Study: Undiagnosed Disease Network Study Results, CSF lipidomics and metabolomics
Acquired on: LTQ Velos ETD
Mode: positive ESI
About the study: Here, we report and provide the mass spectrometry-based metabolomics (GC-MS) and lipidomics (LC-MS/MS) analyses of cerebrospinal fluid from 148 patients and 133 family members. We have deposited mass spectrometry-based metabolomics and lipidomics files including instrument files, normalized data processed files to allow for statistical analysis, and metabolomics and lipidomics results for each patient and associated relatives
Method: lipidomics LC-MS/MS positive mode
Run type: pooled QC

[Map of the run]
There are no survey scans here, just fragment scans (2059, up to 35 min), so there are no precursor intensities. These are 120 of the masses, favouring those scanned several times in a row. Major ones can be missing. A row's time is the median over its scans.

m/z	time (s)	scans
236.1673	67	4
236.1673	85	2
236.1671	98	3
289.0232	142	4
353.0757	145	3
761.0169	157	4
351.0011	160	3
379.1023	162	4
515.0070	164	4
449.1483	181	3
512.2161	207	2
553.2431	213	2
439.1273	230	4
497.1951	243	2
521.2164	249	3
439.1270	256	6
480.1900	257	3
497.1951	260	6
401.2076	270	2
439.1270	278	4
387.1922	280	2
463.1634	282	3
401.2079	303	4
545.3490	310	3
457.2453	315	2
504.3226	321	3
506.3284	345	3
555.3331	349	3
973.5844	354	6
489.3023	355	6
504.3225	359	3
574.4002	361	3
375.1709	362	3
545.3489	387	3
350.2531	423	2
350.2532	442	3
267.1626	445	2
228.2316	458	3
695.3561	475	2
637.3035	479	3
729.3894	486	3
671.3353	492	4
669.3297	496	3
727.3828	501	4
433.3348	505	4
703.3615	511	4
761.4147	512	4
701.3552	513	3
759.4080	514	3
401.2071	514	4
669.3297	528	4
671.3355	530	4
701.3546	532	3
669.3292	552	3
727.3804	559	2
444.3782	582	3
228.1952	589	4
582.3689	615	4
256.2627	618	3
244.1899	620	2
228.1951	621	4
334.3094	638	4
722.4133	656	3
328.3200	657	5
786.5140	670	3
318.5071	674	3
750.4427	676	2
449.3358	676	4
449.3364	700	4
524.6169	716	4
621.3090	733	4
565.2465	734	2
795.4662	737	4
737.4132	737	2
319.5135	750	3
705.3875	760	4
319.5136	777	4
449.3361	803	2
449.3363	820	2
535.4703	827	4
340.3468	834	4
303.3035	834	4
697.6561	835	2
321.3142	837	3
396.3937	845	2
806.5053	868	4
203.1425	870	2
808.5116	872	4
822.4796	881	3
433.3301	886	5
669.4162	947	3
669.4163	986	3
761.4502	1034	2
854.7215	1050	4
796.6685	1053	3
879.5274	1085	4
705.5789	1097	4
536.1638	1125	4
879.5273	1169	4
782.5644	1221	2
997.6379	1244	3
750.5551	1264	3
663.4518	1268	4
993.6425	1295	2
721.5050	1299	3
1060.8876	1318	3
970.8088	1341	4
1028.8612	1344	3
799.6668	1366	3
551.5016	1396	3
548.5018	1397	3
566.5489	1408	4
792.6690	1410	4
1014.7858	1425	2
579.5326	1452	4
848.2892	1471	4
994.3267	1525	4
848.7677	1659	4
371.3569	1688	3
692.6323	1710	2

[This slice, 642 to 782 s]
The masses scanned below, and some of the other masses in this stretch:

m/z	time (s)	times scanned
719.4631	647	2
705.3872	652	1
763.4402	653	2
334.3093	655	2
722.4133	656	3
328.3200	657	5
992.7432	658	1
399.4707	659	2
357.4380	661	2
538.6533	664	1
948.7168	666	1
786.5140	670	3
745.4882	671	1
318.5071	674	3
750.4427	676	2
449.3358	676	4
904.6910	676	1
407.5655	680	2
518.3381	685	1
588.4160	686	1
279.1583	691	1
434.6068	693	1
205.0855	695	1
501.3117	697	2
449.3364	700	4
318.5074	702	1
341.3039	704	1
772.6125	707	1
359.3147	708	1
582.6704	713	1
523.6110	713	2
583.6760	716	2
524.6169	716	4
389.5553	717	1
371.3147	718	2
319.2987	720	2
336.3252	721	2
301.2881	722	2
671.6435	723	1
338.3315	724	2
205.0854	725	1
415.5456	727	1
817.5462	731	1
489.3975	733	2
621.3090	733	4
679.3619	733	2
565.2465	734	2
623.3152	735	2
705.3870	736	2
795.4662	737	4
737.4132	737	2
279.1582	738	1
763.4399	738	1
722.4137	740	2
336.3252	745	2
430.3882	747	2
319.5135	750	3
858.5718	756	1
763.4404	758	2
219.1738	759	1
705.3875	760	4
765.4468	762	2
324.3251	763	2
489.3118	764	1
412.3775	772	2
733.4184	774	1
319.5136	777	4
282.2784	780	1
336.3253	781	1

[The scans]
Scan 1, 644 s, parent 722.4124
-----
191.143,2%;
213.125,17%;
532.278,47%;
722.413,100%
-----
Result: [M+Na]+ of C42H57N3O6; best candidate, uncertain: Antioxidant TH-1790, Cc1cc(C(C)(C)C)c(O)c(C)c1Cn1c(=O)n(Cc2c(C)cc(C(C)(C)C)c(O)c2C)c(=O)n(Cc2c(C)cc(C(C)(C)C)c(O)c2C)c1=O. (p = 0.57). Likely class: Benzene and substituted derivatives.
Chance of each structure for C42H57N3O6 [M+Na]+:
- Antioxidant TH-1790, Cc1cc(C(C)(C)C)c(O)c(C)c1Cn1c(=O)n(Cc2c(C)cc(C(C)(C)C)c(O)c2C)c(=O)n(Cc2c(C)cc(C(C)(C)C)c(O)c2C)c1=O 0.57
- CCc1cc(Cn2c(=O)n(Cc3cc(CC)c(O)c(C(C)(C)C)c3)c(=O)n(Cc3cc(CC)c(O)c(C(C)(C)C)c3)c2=O)cc(C(C)(C)C)c1O 0.04
- CC(C)c1cc(Cn2c(=O)n(Cc3cc(C(C)C)c(O)c(C(C)C)c3)c(=O)n(Cc3cc(C(C)C)c(O)c(C(C)C)c3)c2=O)cc(C(C)C)c1O 0.04
- other 0.35
Annotated peaks:
- 191.143: C13H19O+
- 213.125: C13H18NaO+
- 532.278: C29H39N3NaO5+
- 722.413: C42H57N3NaO6+ (precursor)

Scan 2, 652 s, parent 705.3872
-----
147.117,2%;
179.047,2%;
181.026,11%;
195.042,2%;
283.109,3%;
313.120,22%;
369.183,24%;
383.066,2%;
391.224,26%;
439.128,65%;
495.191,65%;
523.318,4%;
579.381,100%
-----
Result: Ranked ion formulas (unconfirmed): C35H63O10P2+ 0.28; C40H59NaO7P+ 0.09.

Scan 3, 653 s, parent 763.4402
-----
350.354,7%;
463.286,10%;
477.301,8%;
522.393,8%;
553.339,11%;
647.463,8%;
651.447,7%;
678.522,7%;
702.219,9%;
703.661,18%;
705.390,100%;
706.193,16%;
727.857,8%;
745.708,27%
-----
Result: Best ion formula, uncertain: C46H59N4O6+. (p = 0.57).
Chance of each structure for C46H58N4O6 [M+H]+:
- CCC1CN(C)C2Cc3c([nH]c4ccccc34)C(c3cc4c5c([nH]c4cc3OC)C3(C(=O)OC)CC4CC(CC)C3N(CC5)C4CC(C)=O)CC1C2C(=O)OC 0.21
- CCC1CN(C)C2Cc3c([nH]c4ccccc34)C(c3c(OC)ccc4c5c([nH]c34)C3(C(=O)OC)CC4CC(CC)C3N(CC5)C4CC(C)=O)CC1C2C(=O)OC 0.17
- CCC1CN(C)C2Cc3c([nH]c4ccccc34)C(c3cc4[nH]c5c(c4cc3OC)CCN3C(CC(C)=O)C4CC(CC)C3C5(C(=O)OC)C4)CC1C2C(=O)OC 0.09
- other 0.53
Annotated peaks:
- 463.286: C31H35N4+
- 522.393: C34H52NO3+
- 553.339: C31H45N4O5+
- 705.390: C44H53N2O6+ (C2H6N2 lost)

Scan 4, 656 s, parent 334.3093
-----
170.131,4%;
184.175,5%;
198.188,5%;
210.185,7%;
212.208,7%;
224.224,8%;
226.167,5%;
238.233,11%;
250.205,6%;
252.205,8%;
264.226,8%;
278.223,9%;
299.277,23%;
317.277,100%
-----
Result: Composition C22H40NO+; not identified further. This scan alone may not settle the call. Some main peaks are unassigned, so the spectrum may be mixed.

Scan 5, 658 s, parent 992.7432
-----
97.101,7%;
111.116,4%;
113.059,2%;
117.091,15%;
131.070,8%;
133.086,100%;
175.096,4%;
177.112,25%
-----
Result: Ion C50H106NO17+, likely [M+NH4]+ of C50H102O17; structure open. (p = 0.90).
Chance of each structure for C50H102O17 [M+NH4]+:
- CCCCCCCCCCCCCCCCCCOCCOCCOCCOCCOCCOCCOCCOCCOCCOCCOCCOCCOCCOCCOCCOCCO 0.50
- CC(C)CCCCCCCCCCCCCCCOCCOCCOCCOCCOCCOCCOCCOCCOCCOCCOCCOCCOCCOCCOCCOCCO 0.05
- other 0.45
Annotated peaks:
- 97.101: C7H13+
- 111.116: C8H15+
- 117.091: C6H13O2+
- 131.070: C6H11O3+
- 133.086: C6H13O3+
- 175.096: C8H15O4+
- 177.112: C8H17O4+

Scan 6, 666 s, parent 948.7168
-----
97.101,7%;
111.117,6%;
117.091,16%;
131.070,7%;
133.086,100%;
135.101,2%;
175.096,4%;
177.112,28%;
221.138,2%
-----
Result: Tentatively CCCCCCCCCCCCCCCCCCOCCOCCOCCOCCOCCOCCOCCOCCOCCOCCOCCOCCOCCOCCOCCO or a related isomer (C48H98O16, [M+NH4]+). (p = 0.62). Likely class: Organooxygen compounds.
Annotated peaks:
- 97.101: C7H13+
- 111.117: C8H15+
- 117.091: C6H13O2+
- 131.070: C6H11O3+
- 133.086: C6H13O3+
- 177.112: C8H17O4+

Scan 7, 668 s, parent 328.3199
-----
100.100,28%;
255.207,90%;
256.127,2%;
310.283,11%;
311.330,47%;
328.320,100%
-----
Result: Best ion formula, uncertain: C20H42NO2+. Some main peaks are unassigned, so the spectrum may be mixed.

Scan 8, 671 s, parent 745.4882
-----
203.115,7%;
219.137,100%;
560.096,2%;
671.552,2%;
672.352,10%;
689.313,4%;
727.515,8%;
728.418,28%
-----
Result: Tentatively CC(C)(C)c1cc(O)ccc1Cn1c(=O)n(Cc2cc(C(C)(C)C)c(O)c(C(C)(C)C)c2)c(=O)n(Cc2cc(C(C)(C)C)c(O)c(C(C)(C)C)c2)c1=O or a related isomer (C44H61N3O6, [M+NH4]+). Another ion of the same compound would help confirm this. (p = 0.51).
Annotated peaks:
- 219.137: C14H19O2+

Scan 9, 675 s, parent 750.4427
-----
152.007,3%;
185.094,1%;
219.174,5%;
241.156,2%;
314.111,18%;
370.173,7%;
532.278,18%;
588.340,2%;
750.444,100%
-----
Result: Elutes with scan 8, and together they fit one molecule, C44H61N3O6, as [M+NH4]+ there and [M+Na]+ here. That would make the ion C44H61N3NaO6+.
Chance of each structure for C44H61N3O6 [M+Na]+:
- CC(C)(C)c1cc(Cn2c(=O)n(Cc3cc(C(C)(C)C)c(O)c(C(C)(C)C)c3)c(=O)n(Cc3cc(C(C)(C)C)c(O)c(C(C)(C)C)c3)c2=O)ccc1O 0.24
- CCCCc1cc(O)ccc1Cn1c(=O)n(Cc2cc(CCCC)c(O)c(CCCC)c2)c(=O)n(Cc2cc(CCCC)c(O)c(CCCC)c2)c1=O 0.03
- other 0.73
Annotated peaks:
- 152.007: C3H3N3NaO3+
- 185.094: C11H14NaO+
- 219.174: C15H23O+
- 241.156: C15H22NaO+
- 314.111: C14H17N3NaO4+
- 370.173: C18H25N3NaO4+
- 532.278: C29H39N3NaO5+
- 588.340: C33H47N3NaO5+
- 750.444: C44H61N3NaO6+ (precursor)

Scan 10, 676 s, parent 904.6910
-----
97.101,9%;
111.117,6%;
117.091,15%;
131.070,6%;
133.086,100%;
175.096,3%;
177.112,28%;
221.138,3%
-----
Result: Tentatively CCCCCCCCCCCCCCCCCCOCCOCCOCCOCCOCCOCCOCCOCCOCCOCCOCCOCCOCCOCCO or a related isomer (C46H94O15, [M+NH4]+). (p = 0.60).
Annotated peaks:
- 97.101: C7H13+
- 111.117: C8H15+
- 117.091: C6H13O2+
- 131.070: C6H11O3+
- 133.086: C6H13O3+
- 177.112: C8H17O4+

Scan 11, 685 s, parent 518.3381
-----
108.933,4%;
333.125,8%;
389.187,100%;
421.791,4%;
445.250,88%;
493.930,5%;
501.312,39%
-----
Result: Best ion formula, uncertain: C30H49NO4P+. Another ion of the same compound would help confirm this. (p = 0.62).
Annotated peaks:
- 333.125: C18H22O4P+
- 389.187: C22H30O4P+
- 445.250: C26H38O4P+ (C4H11N lost)
- 501.312: C30H46O4P+ (NH3 lost)

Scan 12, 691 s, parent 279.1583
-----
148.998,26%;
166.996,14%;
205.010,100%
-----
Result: Best ion formula, uncertain: C16H23O4+. Some main peaks are unassigned, so the spectrum may be mixed.

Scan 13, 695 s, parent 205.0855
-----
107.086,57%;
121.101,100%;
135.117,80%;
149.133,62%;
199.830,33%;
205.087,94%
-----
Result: Best ion formula, uncertain: C12H13O3+. This scan alone may not settle the call.

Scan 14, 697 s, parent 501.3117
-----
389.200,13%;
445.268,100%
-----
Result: Best ion formula, uncertain: C30H46O4P+. This scan alone may not settle the call.

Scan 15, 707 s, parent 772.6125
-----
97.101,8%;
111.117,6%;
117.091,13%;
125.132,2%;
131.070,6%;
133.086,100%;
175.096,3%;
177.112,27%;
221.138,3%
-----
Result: Tentatively CCCCCCCCCCCCCCCCCCOCCOCCOCCOCCOCCOCCOCCOCCOCCOCCOCCO or a related isomer (C40H82O12, [M+NH4]+). (p = 0.60). Likely class: Organooxygen compounds.
Annotated peaks:
- 97.101: C7H13+
- 111.117: C8H15+
- 117.091: C6H13O2+
- 131.070: C6H11O3+
- 133.086: C6H13O3+
- 177.112: C8H17O4+

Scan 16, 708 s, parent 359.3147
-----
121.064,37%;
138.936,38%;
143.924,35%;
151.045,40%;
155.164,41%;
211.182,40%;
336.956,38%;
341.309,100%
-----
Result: Best ion formula, uncertain: C21H43O4+.

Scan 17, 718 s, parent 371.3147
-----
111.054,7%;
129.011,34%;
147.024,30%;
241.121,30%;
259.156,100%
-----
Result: Composition C22H43O4+; not identified further. This scan alone may not settle the call. Some main peaks are unassigned, so the spectrum may be mixed.

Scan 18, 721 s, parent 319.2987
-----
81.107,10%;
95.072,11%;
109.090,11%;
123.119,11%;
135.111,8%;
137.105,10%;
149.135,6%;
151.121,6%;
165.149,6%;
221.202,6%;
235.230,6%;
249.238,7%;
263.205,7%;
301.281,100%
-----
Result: Composition C22H39O+; not identified further. This scan alone may not settle the call. Some main peaks are unassigned, so the spectrum may be mixed.

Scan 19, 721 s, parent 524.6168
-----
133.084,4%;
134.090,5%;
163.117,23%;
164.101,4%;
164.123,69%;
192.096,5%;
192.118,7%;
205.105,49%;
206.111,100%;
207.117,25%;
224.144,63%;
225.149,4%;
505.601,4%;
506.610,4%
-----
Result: Likely inorganic or metal-containing ion. This scan alone may not settle the call. (p = 0.78)

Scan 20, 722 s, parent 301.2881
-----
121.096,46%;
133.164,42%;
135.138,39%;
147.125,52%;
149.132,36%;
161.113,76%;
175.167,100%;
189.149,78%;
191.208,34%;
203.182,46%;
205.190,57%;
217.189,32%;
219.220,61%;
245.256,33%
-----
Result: Composition C22H37+; not identified further. This scan alone may not settle the call. Some main peaks are unassigned, so the spectrum may be mixed.

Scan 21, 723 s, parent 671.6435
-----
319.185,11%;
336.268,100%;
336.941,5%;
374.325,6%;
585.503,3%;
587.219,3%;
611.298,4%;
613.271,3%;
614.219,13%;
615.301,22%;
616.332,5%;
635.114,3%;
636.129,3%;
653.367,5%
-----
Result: Best ion formula, uncertain: C44H83N2O2+. Another ion of the same compound would help confirm this. (p = 0.77).
Annotated peaks:
- 336.268: C24H34N+

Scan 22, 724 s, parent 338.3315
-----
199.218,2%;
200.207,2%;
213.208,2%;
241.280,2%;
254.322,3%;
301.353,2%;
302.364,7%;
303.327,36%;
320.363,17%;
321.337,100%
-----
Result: Best ion formula, uncertain: C22H42NO+. The selected precursor is its M+2 isotope peak.

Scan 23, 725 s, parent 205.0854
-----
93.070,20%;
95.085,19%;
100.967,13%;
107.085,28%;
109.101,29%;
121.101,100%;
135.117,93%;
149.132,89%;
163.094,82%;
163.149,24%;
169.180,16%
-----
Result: Composition C12H13O3+; not identified further. This scan alone may not settle the call.

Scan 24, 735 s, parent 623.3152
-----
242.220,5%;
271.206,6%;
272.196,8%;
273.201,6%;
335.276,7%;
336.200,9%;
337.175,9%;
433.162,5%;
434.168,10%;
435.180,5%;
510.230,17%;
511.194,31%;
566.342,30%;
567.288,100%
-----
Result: Best ion formula, uncertain: C33H51O7P2+. The selected precursor is its M+2 isotope peak.

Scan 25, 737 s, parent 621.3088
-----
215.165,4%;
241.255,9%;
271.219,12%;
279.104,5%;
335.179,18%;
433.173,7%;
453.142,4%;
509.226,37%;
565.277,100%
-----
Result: Composition C33H51O7P2+; not identified further. This scan alone may not settle the call. Some main peaks are unassigned, so the spectrum may be mixed.

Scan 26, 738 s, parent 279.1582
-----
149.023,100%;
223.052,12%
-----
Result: Ion C16H23O4+, likely [M+H]+ of C16H22O4; structure open. (p = 0.78). Likely class: Benzene and substituted derivatives.
Chance of each structure for C16H22O4 [M+H]+:
- Dibutyl phthalate, CCCCOC(=O)c1ccccc1C(=O)OCCCC 0.30
- Diisobutyl phthalate, CC(C)COC(=O)c1ccccc1C(=O)OCC(C)C 0.07
- Octyl hydrogen phthalate, CCCCCCCCOC(=O)c1ccccc1C(=O)O 0.05
- other 0.58
Annotated peaks:
- 149.023: C8H5O3+

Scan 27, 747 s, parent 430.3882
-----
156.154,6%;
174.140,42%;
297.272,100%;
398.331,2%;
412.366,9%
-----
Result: Composition C25H52NO4+; not identified further. This scan alone may not settle the call.

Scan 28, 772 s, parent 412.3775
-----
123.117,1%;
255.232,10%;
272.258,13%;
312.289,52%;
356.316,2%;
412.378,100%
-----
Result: Ion C25H50NO3+, likely [M+H]+ of C25H49NO3; structure open. (p = 0.88). Likely class: Fatty Acyls.
Chance of each structure for C25H49NO3 [M+H]+:
- CCCCCCCCCCCCCC(=O)OCCN1C(C)(C)CC(O)CC1(C)C (in silico) 0.18
- other 0.82
Annotated peaks:
- 255.232: C16H31O2+
- 272.258: C16H34NO2+
- 312.289: C19H38NO2+
- 356.316: C21H42NO3+ (C4H8 lost)
- 412.378: C25H50NO3+ (precursor)

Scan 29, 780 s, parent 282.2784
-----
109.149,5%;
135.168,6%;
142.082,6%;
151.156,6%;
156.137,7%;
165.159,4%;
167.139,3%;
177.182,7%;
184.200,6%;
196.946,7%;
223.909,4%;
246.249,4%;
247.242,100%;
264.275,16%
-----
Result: Best ion formula, uncertain: C18H36NO+. (p = 0.85).
Annotated peaks:
- 247.242: C18H31+ (H2O + NH3 lost)

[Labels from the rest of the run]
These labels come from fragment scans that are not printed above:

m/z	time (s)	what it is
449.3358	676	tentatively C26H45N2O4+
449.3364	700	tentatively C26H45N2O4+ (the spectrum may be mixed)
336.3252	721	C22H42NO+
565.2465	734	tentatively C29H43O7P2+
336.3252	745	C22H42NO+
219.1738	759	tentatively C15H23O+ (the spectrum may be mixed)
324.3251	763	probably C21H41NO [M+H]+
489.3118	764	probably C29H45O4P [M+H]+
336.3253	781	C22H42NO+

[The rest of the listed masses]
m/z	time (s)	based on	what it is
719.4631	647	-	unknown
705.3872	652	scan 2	unknown
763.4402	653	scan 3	tentatively C46H59N4O6+
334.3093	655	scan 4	probably C22H40NO+ (the spectrum may be mixed)
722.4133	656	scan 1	tentatively Antioxidant TH-1790, C42H57N3O6 [M+Na]+, usually a lab contaminant
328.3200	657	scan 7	tentatively C20H42NO2+ (the spectrum may be mixed)
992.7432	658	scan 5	probably C50H102O17 [M+NH4]+
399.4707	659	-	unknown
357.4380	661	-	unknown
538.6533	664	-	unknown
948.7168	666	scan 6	tentatively CCCCCCCCCCCCCCCCCCOCCOCCOCCOCCOCCOCCOCCOCCOCCOCCOCCOCCOCCOCCOCCO or an isomer, C48H98O16 [M+NH4]+, usually a lab contaminant
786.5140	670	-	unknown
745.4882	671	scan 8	tentatively CC(C)(C)c1cc(O)ccc1Cn1c(=O)n(Cc2cc(C(C)(C)C)c(O)c(C(C)(C)C)c2)c(=O)n(Cc2cc(C(C)(C)C)c(O)c(C(C)(C)C)c2)c1=O or an isomer, C44H61N3O6 [M+NH4]+, usually a lab contaminant
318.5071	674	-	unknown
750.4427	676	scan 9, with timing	probably [M+Na]+ of the molecule that gives 745.4882 (C44H61N3O6), usually a lab contaminant
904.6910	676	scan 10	tentatively CCCCCCCCCCCCCCCCCCOCCOCCOCCOCCOCCOCCOCCOCCOCCOCCOCCOCCOCCOCCO or an isomer, C46H94O15 [M+NH4]+, usually a lab contaminant
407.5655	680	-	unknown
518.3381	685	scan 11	tentatively C30H49NO4P+
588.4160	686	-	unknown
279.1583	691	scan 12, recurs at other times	tentatively C16H23O4+ (the spectrum may be mixed) (perhaps background, or a peak's tail)
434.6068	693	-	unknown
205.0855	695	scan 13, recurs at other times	tentatively C12H13O3+ (perhaps background, or a peak's tail)
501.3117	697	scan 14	tentatively C30H46O4P+
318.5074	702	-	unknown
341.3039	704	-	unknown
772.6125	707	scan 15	tentatively CCCCCCCCCCCCCCCCCCOCCOCCOCCOCCOCCOCCOCCOCCOCCOCCOCCO or an isomer, C40H82O12 [M+NH4]+, usually a lab contaminant
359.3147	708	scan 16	tentatively C21H43O4+
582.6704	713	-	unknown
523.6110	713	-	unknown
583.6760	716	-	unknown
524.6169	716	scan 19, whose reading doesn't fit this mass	unknown
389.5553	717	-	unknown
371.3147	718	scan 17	probably C22H43O4+ (the spectrum may be mixed)
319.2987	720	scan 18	probably C22H39O+ (the spectrum may be mixed)
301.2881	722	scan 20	probably C22H37+ (the spectrum may be mixed)
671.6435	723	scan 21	tentatively C44H83N2O2+
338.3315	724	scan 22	perhaps an isotope peak of C22H42NO+
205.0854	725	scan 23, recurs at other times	probably C12H13O3+ (perhaps background, or a peak's tail)
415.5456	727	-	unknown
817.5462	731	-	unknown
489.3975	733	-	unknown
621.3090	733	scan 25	probably C33H51O7P2+ (the spectrum may be mixed)
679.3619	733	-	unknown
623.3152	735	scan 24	perhaps an isotope peak of C33H51O7P2+
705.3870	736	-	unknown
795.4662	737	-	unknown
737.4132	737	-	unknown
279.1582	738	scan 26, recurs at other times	probably C16H22O4 [M+H]+ (perhaps background, or a peak's tail)
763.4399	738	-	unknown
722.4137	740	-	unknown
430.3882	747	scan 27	probably C25H52NO4+
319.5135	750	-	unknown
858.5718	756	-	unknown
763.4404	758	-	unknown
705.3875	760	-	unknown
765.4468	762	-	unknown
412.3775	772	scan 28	probably C25H49NO3 [M+H]+
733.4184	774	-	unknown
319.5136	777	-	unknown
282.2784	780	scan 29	tentatively C18H36NO+

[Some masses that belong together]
- At 671 s, 2 masses probably come from one molecule, tentatively CC(C)(C)c1cc(O)ccc1Cn1c(=O)n(Cc2cc(C(C)(C)C)c(O)c(C(C)(C)C)c2)c(=O)n(Cc2cc(C(C)(C)C)c(O)c(C(C)(C)C)c2)c1=O or an isomer (C44H61N3O6), usually a lab contaminant: 745.4882 [M+NH4]+ and 750.4427 [M+Na]+.